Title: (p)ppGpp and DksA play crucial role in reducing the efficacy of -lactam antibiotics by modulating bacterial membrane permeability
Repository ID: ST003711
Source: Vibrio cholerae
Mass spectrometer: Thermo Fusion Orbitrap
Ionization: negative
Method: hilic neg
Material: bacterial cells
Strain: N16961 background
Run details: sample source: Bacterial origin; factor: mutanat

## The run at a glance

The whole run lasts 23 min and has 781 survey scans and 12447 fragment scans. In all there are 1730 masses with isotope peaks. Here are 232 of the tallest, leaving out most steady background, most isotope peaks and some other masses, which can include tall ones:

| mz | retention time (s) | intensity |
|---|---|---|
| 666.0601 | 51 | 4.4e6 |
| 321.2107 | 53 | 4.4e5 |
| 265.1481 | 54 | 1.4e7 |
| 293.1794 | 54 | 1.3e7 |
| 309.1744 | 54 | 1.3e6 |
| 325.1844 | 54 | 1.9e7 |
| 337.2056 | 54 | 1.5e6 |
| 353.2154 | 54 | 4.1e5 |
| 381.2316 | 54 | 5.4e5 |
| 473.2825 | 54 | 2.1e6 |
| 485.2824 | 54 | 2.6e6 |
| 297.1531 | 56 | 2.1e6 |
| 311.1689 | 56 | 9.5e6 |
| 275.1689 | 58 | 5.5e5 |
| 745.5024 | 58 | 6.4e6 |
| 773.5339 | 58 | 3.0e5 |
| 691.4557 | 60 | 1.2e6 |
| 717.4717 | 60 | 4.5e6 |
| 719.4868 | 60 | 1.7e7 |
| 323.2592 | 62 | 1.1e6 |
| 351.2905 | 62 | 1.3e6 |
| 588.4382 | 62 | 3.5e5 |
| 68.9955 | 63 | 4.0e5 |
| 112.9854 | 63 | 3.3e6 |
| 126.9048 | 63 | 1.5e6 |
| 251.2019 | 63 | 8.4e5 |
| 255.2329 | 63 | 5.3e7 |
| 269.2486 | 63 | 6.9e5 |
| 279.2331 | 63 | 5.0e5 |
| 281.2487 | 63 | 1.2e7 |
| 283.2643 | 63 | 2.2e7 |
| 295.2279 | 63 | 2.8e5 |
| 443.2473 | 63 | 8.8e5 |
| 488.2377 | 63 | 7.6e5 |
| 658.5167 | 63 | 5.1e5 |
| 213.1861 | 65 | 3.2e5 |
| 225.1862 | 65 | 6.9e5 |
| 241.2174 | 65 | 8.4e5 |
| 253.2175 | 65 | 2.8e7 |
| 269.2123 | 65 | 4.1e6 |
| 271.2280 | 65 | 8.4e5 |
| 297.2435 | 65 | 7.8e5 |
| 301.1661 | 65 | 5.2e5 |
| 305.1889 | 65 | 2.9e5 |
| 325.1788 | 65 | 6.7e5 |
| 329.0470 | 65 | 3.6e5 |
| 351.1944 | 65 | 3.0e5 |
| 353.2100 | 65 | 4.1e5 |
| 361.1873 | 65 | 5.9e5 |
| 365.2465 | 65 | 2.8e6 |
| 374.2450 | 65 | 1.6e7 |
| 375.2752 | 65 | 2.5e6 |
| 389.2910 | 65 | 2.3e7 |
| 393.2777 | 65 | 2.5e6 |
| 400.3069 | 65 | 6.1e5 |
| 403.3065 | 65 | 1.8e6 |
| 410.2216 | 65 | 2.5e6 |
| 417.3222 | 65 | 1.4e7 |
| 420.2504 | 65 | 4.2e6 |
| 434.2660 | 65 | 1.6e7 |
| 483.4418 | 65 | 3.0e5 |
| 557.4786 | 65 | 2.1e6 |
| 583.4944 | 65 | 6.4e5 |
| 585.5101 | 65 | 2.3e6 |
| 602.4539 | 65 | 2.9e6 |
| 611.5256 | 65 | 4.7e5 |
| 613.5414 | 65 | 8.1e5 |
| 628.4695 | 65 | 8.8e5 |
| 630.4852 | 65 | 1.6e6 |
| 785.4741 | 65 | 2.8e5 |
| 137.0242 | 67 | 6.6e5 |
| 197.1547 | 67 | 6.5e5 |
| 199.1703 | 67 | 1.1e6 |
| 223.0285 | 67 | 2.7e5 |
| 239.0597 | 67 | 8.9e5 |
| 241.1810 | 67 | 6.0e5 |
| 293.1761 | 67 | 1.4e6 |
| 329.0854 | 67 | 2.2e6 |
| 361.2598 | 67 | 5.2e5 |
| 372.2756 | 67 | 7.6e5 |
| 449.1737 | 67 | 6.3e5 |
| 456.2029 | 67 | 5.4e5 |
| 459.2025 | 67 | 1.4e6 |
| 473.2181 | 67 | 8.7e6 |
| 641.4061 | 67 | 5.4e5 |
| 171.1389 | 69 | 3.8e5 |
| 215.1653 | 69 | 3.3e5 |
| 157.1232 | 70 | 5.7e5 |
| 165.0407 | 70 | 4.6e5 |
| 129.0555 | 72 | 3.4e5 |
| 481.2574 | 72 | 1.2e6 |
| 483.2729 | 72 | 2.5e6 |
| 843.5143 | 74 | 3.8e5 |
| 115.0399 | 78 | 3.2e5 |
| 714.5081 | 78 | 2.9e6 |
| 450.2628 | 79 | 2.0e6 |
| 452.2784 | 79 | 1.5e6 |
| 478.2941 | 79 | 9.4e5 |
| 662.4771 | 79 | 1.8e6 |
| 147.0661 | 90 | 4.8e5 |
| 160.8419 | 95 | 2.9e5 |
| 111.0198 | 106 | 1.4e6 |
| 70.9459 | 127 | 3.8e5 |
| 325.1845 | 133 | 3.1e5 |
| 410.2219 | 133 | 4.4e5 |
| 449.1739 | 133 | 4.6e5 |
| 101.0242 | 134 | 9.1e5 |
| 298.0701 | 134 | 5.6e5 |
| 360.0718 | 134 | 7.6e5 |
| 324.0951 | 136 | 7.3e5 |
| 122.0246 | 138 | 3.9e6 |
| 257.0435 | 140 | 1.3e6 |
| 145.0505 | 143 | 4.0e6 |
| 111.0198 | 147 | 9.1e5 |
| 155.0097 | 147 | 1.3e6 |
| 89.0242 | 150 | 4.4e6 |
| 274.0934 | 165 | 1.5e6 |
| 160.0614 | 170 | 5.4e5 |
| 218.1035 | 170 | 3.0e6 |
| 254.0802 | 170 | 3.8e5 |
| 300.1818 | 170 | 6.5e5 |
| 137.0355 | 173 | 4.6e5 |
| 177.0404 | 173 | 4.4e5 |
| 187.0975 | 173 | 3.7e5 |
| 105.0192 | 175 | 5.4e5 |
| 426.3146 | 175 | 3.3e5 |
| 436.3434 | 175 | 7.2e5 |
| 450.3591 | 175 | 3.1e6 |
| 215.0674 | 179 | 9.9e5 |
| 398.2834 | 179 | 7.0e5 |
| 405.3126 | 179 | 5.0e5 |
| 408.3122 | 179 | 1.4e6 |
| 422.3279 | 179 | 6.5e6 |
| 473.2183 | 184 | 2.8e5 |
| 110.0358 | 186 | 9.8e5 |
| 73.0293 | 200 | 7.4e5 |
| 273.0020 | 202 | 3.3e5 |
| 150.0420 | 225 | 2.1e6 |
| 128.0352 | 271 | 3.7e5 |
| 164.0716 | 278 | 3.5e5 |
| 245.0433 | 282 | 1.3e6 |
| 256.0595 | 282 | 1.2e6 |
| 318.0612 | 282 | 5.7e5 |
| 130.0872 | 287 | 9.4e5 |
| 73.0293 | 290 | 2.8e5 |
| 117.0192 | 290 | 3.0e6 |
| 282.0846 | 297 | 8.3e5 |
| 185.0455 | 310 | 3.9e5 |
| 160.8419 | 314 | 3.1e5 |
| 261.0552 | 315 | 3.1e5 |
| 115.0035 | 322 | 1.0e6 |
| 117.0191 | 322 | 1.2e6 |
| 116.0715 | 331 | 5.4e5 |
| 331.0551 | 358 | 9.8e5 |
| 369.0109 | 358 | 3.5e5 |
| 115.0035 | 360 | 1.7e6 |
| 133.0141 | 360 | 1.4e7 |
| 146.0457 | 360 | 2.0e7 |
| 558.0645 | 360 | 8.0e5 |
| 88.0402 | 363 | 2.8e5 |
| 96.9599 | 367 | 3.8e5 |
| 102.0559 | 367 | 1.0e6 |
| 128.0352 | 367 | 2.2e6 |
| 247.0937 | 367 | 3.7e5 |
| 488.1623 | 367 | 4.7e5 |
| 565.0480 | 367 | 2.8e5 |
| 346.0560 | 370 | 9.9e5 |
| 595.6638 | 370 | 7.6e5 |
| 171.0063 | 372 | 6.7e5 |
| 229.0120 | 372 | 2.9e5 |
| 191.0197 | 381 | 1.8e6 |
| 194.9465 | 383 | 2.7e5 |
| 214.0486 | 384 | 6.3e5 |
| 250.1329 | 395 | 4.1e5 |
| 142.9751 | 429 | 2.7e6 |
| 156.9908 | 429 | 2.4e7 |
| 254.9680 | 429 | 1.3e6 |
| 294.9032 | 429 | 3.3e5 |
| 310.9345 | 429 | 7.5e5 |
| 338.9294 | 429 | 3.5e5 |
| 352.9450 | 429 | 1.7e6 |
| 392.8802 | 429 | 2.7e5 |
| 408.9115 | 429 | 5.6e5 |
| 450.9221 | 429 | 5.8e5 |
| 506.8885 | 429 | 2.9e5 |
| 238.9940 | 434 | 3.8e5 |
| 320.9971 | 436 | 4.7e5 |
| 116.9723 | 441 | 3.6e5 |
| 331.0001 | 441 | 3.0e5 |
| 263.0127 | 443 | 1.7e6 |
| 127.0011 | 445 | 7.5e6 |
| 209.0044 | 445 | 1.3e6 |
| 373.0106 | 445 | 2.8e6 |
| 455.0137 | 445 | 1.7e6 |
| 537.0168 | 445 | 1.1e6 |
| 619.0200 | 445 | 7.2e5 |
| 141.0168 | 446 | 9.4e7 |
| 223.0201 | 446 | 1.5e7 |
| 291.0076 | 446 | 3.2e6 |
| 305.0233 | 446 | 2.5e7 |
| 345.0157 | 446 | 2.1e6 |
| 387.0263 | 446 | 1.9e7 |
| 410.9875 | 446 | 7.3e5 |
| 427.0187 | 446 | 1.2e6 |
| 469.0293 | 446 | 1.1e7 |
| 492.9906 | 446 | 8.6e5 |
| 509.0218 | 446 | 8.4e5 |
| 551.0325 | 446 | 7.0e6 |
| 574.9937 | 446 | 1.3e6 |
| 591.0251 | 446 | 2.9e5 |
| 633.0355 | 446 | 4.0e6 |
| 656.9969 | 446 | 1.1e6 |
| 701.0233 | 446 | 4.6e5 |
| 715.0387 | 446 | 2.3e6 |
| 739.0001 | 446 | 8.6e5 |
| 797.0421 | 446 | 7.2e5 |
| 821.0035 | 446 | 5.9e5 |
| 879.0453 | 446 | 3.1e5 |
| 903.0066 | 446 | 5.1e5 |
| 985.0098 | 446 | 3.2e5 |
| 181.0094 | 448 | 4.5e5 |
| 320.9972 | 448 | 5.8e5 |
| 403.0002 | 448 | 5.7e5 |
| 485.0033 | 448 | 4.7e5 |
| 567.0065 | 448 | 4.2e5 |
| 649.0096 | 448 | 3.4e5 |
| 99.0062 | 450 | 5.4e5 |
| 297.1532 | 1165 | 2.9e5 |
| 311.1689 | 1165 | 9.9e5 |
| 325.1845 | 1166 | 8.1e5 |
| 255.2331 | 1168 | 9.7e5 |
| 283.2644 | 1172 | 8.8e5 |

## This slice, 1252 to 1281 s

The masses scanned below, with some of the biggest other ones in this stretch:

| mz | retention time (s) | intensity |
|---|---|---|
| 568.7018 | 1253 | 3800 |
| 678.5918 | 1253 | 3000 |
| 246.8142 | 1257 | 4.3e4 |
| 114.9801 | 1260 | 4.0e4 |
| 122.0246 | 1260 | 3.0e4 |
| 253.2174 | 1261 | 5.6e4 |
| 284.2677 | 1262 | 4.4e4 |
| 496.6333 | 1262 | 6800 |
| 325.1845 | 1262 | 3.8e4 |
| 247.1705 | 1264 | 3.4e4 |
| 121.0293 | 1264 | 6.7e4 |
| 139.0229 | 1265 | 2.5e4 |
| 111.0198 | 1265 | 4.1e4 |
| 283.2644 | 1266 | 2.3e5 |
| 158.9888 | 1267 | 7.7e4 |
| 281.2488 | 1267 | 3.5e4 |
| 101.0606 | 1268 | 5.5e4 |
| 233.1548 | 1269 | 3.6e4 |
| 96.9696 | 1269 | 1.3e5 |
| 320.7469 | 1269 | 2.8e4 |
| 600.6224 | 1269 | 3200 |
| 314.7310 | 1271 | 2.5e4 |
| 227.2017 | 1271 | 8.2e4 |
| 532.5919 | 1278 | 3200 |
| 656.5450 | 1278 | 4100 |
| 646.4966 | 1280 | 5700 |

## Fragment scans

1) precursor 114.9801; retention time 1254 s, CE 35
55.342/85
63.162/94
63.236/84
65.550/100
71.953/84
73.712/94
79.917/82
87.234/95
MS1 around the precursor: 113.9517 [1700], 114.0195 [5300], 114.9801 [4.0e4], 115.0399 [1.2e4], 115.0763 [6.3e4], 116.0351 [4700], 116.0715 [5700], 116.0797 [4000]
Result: Best ion formula, uncertain: CH4ClO4-. Another ion of the same compound would help confirm this. Much of the strong signal is not assigned to this ion. The spectrum may be mixed.

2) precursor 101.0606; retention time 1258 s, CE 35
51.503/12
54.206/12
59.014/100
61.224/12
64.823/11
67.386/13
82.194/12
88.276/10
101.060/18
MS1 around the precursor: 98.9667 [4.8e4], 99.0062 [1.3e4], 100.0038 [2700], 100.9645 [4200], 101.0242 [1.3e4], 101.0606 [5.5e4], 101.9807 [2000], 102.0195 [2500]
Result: C5H9O2-; most likely C5H10O2 as [M-H]-. No structure assigned. This scan alone may not settle the call.
Assigned peaks: 101.060 C5H9O2- precursor; 59.014 C2H3O2- (C3H6 lost)

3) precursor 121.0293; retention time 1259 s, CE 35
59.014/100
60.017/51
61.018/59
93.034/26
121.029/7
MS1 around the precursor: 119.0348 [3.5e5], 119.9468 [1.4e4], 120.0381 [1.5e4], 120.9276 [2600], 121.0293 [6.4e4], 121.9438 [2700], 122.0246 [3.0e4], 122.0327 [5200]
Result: C7H5O2-; most likely C7H6O2 as [M-H]-. No structure assigned.

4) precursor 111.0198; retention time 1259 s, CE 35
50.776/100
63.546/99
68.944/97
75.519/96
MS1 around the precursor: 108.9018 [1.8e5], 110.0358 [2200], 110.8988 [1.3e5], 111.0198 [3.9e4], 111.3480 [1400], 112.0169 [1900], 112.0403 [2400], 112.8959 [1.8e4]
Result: Composition C4H3N2O2-; not identified further. This scan alone may not settle the call. Much of the strong signal is not assigned to this ion. The spectrum may be mixed.

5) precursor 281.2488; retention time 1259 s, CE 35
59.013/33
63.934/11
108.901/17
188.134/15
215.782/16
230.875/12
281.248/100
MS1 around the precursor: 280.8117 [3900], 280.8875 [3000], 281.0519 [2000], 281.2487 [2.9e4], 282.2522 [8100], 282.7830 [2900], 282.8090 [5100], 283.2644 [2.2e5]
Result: Best ion formula, uncertain: C18H33O2-. This scan alone may not settle the call.

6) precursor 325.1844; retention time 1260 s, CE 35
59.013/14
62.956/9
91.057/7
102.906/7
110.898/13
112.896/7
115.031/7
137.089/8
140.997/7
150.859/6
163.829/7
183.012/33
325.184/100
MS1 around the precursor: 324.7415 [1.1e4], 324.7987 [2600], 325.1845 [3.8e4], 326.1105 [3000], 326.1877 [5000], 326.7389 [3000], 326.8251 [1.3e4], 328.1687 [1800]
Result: Composition C18H29O3S-; not identified further. This scan alone may not settle the call.

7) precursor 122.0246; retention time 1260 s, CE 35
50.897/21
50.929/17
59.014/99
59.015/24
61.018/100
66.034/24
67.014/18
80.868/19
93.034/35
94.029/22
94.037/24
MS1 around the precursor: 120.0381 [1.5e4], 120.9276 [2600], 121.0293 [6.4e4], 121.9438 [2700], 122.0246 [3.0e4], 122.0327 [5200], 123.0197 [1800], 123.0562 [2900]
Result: Best ion formula, uncertain: C6H4NO2-. This scan alone may not settle the call.

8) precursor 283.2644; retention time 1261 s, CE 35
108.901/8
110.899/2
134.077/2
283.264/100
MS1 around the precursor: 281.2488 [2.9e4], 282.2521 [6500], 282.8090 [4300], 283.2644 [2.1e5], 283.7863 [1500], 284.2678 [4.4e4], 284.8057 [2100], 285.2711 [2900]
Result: Best ion formula, uncertain: C18H35O2-. This scan alone may not settle the call.

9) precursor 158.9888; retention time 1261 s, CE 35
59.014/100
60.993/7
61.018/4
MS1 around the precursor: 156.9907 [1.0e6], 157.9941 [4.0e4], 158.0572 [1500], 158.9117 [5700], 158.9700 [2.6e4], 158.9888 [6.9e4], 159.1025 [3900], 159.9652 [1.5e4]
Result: Candidate ion formulas, none certain: C3H8ClO3S-, score 0.13.

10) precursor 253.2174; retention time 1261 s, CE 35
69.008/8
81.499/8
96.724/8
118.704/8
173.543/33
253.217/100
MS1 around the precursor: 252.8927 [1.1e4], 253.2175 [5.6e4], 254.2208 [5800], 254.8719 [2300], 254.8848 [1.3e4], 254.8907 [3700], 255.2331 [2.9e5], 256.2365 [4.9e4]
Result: Best ion formula, uncertain: C16H29O2-. This scan alone may not settle the call.

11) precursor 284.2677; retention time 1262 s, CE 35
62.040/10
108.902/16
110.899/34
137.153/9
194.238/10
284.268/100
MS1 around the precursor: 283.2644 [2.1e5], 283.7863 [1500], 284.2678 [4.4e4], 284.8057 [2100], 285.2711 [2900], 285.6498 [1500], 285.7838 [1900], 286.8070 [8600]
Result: Best ion formula, uncertain: C18H35O2-. The selected precursor is its M+1 isotope peak.

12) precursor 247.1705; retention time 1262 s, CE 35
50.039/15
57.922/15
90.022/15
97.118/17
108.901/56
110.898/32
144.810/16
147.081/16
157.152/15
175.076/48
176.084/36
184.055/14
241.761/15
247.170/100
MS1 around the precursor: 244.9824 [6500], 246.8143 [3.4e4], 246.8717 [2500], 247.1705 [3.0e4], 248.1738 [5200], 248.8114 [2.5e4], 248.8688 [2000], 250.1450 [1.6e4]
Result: Composition C16H23O2-; not identified further. This scan alone may not settle the call. The spectrum may be mixed.

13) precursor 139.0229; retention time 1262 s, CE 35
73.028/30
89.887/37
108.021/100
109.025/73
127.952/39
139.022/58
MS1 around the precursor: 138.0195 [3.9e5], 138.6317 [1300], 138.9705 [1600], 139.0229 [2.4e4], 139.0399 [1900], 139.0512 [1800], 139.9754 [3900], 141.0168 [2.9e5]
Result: Composition C6H4NO3-; not identified further. The selected precursor is its M+1 isotope peak.

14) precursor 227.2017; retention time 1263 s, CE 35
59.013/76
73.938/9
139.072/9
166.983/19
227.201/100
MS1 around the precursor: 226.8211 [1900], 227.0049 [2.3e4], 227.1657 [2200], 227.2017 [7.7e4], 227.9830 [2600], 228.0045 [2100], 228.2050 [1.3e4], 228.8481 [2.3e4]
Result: C14H27O2-; most likely C14H28O2 as [M-H]-. No structure assigned.
Assigned peaks: 227.201 C14H27O2- precursor; 59.013 C2H3O2-
Candidates for C14H28O2 [M-H]-, with the chance of each: 0.25 Dodecyl acetate, CCCCCCCCCCCCOC(C)=O; 0.75 other

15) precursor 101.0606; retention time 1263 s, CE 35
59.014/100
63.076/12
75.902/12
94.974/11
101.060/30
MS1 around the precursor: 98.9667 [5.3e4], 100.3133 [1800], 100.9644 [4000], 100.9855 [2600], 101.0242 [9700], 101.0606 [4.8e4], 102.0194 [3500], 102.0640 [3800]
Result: C5H9O2-; most likely C5H10O2 as [M-H]-. No structure assigned. This scan alone may not settle the call.
Assigned peaks: 101.060 C5H9O2- precursor; 59.014 C2H3O2- (C3H6 lost)

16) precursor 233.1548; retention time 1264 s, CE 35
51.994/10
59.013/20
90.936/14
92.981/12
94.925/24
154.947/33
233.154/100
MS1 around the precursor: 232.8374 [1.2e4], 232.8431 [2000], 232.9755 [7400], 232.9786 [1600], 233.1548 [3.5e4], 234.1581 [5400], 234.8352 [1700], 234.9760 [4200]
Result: Best ion formula, uncertain: C15H21O2-. This scan alone may not settle the call.

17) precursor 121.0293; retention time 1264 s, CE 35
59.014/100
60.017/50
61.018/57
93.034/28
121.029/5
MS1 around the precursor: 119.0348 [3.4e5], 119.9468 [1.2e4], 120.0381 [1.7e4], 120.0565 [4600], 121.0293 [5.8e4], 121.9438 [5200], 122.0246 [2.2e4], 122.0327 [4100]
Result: C7H5O2-; most likely C7H6O2 as [M-H]-. No structure assigned.

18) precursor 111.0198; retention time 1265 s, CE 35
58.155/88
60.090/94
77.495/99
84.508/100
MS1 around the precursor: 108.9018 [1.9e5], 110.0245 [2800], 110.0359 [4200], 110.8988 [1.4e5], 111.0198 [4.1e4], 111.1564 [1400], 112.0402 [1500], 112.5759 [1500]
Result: Composition C4H3N2O2-; not identified further. This scan alone may not settle the call. Much of the strong signal is not assigned to this ion. The spectrum may be mixed.

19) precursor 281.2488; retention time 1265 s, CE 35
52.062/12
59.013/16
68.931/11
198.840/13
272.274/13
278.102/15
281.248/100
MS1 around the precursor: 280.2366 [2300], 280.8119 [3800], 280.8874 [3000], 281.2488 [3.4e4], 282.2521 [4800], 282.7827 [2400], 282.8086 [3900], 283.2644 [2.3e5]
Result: Best ion formula, uncertain: C18H33O2-. This scan alone may not settle the call.

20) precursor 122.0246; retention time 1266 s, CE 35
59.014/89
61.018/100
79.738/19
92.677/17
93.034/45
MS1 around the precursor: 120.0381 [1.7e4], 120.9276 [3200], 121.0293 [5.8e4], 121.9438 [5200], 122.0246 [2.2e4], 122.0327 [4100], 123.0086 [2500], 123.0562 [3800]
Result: Best ion formula, uncertain: C6H4NO2-. This scan alone may not settle the call.

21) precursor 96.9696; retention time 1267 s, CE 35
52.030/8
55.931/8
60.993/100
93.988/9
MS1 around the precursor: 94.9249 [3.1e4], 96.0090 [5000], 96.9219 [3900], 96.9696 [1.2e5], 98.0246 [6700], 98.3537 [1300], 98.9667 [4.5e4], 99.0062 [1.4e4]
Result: Best ion formula, uncertain: CH2ClO3-. This scan alone may not settle the call.
Assigned peaks: 60.993 CHO3- (HCl lost)
Candidates, with the chance of each: 0.20 Carbonic acid, O=C(O)O as [M+Cl]-; 0.04 chloromethanetriol, OC(O)(O)Cl as [M-H]-; 0.76 other

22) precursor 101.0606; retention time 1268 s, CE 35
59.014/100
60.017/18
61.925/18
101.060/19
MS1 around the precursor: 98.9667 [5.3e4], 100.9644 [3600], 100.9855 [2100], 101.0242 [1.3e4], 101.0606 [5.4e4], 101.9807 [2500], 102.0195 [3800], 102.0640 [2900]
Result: Best ion formula, uncertain: C5H9O2-.
Assigned peaks: 101.060 C5H9O2- precursor; 59.014 C2H3O2- (C3H6 lost)

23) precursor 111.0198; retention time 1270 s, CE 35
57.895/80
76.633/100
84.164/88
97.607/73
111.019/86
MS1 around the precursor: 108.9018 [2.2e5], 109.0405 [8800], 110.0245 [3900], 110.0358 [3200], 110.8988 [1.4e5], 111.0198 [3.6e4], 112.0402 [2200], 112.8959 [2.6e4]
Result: Composition C4H3N2O2-; not identified further. This scan alone may not settle the call. Much of the strong signal is not assigned to this ion. The spectrum may be mixed.

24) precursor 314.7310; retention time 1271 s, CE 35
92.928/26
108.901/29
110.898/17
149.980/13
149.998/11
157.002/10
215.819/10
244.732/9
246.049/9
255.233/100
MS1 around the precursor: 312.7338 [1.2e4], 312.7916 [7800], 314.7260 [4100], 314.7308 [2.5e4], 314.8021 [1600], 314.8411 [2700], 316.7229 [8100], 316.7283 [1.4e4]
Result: Reads as inorganic or metal-containing ion.

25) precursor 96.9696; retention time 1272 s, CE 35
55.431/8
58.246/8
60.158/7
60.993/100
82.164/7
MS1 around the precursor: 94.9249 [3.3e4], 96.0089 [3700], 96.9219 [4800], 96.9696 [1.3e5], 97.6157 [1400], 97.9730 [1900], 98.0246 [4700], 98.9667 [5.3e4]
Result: Best ion formula, uncertain: CH2ClO3-. This scan alone may not settle the call.
Assigned peaks: 60.993 CHO3- (HCl lost)
Candidates, with the chance of each: 0.20 Carbonic acid, O=C(O)O as [M+Cl]-; 0.04 chloromethanetriol, OC(O)(O)Cl as [M-H]-; 0.76 other

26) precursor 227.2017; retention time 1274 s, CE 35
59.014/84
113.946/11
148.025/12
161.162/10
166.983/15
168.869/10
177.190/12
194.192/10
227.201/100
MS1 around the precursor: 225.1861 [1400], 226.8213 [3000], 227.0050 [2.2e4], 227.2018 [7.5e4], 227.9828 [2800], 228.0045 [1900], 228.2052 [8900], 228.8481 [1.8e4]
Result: C14H27O2-; most likely C14H28O2 as [M-H]-. No structure assigned. This scan alone may not settle the call.
Assigned peaks: 227.201 C14H27O2- precursor; 59.014 C2H3O2-
Candidates for C14H28O2 [M-H]-, with the chance of each: 0.23 Dodecyl acetate, CCCCCCCCCCCCOC(C)=O; 0.77 other

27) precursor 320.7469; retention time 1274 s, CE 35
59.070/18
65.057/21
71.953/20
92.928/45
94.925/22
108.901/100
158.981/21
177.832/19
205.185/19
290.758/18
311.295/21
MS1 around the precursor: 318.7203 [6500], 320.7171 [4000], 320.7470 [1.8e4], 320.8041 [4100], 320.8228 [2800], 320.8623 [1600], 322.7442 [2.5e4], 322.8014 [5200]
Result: Reads as inorganic or metal-containing ion.

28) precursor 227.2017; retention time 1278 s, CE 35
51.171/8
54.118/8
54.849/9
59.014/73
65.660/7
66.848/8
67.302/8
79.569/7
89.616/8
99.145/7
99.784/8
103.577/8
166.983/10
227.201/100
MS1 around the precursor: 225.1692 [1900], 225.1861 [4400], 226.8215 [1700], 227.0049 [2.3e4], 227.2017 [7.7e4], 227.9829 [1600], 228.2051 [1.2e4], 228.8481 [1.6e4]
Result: C14H27O2-; most likely C14H28O2 as [M-H]-. No structure assigned.

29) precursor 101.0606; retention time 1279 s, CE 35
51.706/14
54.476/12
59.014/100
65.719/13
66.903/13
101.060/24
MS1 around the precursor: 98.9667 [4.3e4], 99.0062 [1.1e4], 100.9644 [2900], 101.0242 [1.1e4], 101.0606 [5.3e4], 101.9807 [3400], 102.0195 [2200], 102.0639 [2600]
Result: Composition C5H9O2-; not identified further. This scan alone may not settle the call.
Assigned peaks: 101.060 C5H9O2- precursor; 59.014 C2H3O2- (C3H6 lost)

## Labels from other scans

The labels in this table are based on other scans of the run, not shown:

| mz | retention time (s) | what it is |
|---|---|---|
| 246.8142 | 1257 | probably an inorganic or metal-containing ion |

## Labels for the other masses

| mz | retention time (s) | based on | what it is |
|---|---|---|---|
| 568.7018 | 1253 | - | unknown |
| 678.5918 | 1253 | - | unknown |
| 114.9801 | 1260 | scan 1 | tentatively CH4ClO4- (the spectrum may be mixed) |
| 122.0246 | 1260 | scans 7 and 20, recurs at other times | tentatively C6H4NO2- (perhaps background, or a peak's tail) |
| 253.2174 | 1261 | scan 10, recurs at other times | tentatively C16H29O2- (perhaps background, or a peak's tail) |
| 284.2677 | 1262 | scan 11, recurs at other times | perhaps an isotope peak of C18H35O2- (perhaps background, or a peak's tail) |
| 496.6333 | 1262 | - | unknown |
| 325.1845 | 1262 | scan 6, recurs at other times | probably C18H29O3S- (perhaps background, or a peak's tail) |
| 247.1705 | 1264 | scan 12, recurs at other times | probably C16H23O2- (the spectrum may be mixed) (perhaps background, or a peak's tail) |
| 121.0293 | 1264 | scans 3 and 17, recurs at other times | probably C7H6O2 [M-H]- (perhaps background, or a peak's tail) |
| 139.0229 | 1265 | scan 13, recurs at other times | perhaps an isotope peak of C6H4NO3- (perhaps background, or a peak's tail) |
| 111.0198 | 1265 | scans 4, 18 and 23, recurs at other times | probably C4H3N2O2- (the spectrum may be mixed) (perhaps background, or a peak's tail) |
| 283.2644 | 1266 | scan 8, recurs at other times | tentatively C18H35O2- (perhaps background, or a peak's tail) |
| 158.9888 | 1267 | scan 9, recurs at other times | unknown (perhaps background, or a peak's tail) |
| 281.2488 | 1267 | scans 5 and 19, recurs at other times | tentatively C18H33O2- (perhaps background, or a peak's tail) |
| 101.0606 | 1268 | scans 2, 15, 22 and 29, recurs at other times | probably C5H10O2 [M-H]- (perhaps background, or a peak's tail) |
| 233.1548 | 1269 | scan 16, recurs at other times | tentatively C15H21O2- (perhaps background, or a peak's tail) |
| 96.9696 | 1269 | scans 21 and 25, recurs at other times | tentatively CH2ClO3- (perhaps background, or a peak's tail) |
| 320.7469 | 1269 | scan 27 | probably an inorganic or metal-containing ion |
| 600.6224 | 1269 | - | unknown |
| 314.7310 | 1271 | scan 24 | probably an inorganic or metal-containing ion |
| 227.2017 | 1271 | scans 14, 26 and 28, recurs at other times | probably C14H28O2 [M-H]- (perhaps background, or a peak's tail) |
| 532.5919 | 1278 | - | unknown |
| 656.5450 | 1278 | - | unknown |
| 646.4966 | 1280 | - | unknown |